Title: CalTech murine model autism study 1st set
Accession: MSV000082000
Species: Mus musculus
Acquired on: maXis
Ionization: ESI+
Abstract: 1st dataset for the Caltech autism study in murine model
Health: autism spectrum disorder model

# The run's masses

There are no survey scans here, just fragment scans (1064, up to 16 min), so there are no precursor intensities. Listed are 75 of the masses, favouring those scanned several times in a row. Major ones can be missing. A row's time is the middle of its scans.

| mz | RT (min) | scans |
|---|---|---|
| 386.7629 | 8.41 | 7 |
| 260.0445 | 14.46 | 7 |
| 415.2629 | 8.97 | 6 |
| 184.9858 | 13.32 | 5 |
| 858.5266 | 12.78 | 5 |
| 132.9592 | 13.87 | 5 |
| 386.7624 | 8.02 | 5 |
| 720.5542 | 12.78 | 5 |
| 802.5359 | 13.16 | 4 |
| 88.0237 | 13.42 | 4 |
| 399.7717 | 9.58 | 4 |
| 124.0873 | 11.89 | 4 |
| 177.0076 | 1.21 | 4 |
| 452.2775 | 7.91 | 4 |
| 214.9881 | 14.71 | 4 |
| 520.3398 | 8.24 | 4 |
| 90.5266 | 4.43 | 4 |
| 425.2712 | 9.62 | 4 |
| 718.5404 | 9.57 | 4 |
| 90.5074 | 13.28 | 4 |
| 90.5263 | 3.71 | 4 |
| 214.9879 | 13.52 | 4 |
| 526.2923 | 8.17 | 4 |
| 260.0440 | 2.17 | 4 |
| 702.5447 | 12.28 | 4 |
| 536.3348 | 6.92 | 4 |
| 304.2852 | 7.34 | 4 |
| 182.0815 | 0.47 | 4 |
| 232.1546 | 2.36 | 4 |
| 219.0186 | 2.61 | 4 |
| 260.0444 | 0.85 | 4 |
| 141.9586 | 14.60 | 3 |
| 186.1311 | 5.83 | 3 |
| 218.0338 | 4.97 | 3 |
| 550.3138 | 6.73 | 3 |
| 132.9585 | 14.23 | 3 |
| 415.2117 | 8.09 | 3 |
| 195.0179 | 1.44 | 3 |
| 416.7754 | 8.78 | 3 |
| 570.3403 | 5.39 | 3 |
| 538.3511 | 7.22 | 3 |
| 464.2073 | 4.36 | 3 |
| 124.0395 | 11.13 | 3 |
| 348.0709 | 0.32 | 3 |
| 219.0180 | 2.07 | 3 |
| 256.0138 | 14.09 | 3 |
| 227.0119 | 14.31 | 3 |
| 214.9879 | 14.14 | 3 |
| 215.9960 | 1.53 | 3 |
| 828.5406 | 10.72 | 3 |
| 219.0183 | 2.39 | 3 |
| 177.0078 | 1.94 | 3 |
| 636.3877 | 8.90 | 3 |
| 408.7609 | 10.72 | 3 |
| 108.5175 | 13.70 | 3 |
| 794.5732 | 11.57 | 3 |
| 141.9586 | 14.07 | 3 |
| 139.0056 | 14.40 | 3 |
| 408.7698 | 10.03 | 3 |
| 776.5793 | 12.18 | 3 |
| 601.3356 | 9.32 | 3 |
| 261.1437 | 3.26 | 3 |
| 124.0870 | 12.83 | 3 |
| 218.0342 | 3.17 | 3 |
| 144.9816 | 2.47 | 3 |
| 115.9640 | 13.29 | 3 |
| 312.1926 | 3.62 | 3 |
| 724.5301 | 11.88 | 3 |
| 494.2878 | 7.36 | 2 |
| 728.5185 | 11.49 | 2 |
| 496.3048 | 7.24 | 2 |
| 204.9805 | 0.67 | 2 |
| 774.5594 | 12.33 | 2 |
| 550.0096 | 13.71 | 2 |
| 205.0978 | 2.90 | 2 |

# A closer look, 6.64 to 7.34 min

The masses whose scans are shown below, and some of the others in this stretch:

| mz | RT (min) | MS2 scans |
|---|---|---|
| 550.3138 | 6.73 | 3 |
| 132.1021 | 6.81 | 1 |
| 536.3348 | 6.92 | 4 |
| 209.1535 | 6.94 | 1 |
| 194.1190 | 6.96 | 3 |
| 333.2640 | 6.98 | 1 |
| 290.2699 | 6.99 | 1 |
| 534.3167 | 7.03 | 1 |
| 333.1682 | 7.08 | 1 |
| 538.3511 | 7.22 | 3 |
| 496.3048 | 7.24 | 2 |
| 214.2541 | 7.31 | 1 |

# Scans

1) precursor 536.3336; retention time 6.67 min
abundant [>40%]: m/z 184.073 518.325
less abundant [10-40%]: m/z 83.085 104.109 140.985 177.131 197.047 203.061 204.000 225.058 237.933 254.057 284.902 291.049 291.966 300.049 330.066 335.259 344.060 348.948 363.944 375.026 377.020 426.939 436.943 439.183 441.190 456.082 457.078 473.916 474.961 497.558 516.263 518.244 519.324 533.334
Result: Ion formula probably C26H51NO8P+. Much of the strong signal is not assigned to this ion.

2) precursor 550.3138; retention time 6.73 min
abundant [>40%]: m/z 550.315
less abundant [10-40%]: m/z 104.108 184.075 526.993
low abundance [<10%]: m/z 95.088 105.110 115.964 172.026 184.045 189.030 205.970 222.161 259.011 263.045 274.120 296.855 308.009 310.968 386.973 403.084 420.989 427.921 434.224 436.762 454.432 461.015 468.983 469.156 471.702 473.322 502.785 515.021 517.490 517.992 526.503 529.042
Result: Ion formula probably C26H49NO9P+.

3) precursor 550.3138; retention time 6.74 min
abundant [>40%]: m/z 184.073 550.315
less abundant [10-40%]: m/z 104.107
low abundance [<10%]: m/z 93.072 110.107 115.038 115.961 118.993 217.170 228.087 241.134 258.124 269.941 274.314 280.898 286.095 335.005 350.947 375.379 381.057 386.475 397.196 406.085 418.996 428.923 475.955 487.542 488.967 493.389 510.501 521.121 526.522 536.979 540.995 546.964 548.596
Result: Ion formula probably C26H49NO9P+. Likely class: Glycerophospholipids.
Assigned peaks:
104.107 C5H14NO+
115.038 C5H7O3+
184.073 C5H15NO4P+
228.087 C10H14NO5+
258.124 C12H21NO3P+
397.196 C17H34O8P+
550.315 C26H49NO9P+ (precursor)

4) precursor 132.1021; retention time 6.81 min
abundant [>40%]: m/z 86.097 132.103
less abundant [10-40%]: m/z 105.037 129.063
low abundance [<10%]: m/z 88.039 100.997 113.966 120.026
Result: [M+H]+ of C6H13NO2; a weak lead is Leucine, CC(C)CC(N)C(=O)O or something close to it. Likely class: Carboxylic acids and derivatives. This scan alone may not settle the call.
Assigned peaks:
86.097 C5H12N+ loss of CH2O2
88.039 C3H6NO2+ loss of C3H8
132.103 C6H14NO2+ (precursor)

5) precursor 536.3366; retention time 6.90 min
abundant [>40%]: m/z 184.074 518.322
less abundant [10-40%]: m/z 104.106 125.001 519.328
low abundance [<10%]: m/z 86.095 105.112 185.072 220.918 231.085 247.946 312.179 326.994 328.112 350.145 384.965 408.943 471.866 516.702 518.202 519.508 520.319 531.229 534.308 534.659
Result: Likely formula C26H50NO8P ([M+H]+, ion C26H51NO8P+). Likely class: Glycerophospholipids.
Assigned peaks:
86.095 C5H12N+
104.106 C5H14NO+
328.112 C11H23NO8P+
518.322 C26H49NO7P+ loss of H2O

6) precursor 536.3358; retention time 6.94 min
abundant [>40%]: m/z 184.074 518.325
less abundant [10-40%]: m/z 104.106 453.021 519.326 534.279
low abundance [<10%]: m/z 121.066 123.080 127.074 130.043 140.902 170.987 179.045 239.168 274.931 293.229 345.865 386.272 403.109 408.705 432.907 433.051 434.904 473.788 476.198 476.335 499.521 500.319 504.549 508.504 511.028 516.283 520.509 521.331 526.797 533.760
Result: Likely the lipid PC 18:1 (C26H50NO8P, [M+H]+). This scan alone may not settle the call.
Assigned peaks:
104.106 C5H14NO+
123.080 C8H11O+
127.074 C7H11O2+
179.045 C6H12O4P+
518.325 C26H49NO7P+ loss of H2O

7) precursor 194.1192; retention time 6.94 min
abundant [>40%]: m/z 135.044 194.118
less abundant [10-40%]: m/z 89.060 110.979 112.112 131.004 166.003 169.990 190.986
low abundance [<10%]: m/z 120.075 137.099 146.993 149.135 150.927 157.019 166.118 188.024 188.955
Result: Unknown.

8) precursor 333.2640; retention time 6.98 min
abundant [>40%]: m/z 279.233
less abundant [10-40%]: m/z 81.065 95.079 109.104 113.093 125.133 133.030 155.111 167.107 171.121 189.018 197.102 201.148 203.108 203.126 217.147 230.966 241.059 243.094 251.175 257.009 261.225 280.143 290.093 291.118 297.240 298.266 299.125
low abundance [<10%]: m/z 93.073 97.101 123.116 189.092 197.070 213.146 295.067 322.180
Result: Ion formula probably C18H37O5+. Much of the strong signal is not assigned to this ion.

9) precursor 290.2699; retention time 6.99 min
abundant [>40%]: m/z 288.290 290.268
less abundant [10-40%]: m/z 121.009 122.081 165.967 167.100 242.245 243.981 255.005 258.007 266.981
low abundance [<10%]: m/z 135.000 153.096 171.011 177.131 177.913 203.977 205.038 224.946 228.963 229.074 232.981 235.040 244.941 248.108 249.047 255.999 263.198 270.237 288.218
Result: Ion formula probably C16H36NO3+. This scan alone may not settle the call. Much of the strong signal is not assigned to this ion.

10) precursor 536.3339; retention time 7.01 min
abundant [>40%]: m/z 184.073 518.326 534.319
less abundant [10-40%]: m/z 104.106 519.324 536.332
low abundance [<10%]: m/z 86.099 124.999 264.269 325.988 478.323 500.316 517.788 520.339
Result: The ion is C26H51NO8P+. This scan alone may not settle the call.

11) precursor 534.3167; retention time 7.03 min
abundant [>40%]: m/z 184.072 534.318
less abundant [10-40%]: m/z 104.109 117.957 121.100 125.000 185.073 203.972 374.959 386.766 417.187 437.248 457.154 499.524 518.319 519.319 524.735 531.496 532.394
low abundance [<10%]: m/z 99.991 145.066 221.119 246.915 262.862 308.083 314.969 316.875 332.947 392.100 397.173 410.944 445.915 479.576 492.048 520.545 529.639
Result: Tentatively the lipid PC 18:2 (C26H48NO8P, [M+H]+).

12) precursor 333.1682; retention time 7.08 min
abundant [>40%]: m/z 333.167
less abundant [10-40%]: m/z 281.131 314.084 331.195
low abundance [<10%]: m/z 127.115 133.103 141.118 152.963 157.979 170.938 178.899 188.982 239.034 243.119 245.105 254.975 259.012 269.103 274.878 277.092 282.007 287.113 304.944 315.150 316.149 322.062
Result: Ion formula probably C17H26NaO5+. Another ion of the same compound would help confirm this.

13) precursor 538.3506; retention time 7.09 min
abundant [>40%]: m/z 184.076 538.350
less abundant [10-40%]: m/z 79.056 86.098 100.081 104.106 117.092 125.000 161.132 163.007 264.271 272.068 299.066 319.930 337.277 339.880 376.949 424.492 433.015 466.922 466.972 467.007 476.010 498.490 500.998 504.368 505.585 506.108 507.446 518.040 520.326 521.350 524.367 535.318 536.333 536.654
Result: Ion formula probably C26H53NO8P+.

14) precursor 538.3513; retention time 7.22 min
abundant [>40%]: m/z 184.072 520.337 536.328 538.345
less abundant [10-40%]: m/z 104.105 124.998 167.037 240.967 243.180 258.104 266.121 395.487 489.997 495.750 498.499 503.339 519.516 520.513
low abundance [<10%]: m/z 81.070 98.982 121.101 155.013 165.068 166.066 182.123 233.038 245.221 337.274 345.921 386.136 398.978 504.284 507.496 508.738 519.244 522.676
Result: Tentatively the lipid LPC 18:1;O (C26H52NO8P, [M+H]+).

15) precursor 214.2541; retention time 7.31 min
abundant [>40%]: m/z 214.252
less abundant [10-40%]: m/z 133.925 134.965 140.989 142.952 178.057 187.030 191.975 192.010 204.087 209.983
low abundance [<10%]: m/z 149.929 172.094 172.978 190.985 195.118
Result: Ion formula probably C14H32N+. This scan alone may not settle the call. Much of the strong signal is not assigned to this ion.

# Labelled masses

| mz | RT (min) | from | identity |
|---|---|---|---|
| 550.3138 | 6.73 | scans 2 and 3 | tentatively C26H49NO9P+ |
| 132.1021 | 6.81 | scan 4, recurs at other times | tentatively Leucine or an isomer, C6H13NO2 [M+H]+ (perhaps background, or a peak's tail) |
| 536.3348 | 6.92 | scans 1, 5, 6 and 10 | likely PC 18:1, C26H50NO8P [M+H]+ |
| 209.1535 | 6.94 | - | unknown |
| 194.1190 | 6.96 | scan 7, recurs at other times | unknown (perhaps background, or a peak's tail) |
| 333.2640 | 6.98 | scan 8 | tentatively C18H37O5+ (the spectrum may be mixed) |
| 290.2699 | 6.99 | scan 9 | tentatively C16H36NO3+ (the spectrum may be mixed) |
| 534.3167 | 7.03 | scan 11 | tentatively PC 18:2, C26H48NO8P [M+H]+ |
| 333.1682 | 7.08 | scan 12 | tentatively C17H26NaO5+ |
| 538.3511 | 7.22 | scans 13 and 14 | tentatively LPC 18:1;O, C26H52NO8P [M+H]+ |
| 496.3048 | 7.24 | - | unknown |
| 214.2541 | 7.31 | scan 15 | tentatively C14H32N+ (the spectrum may be mixed) |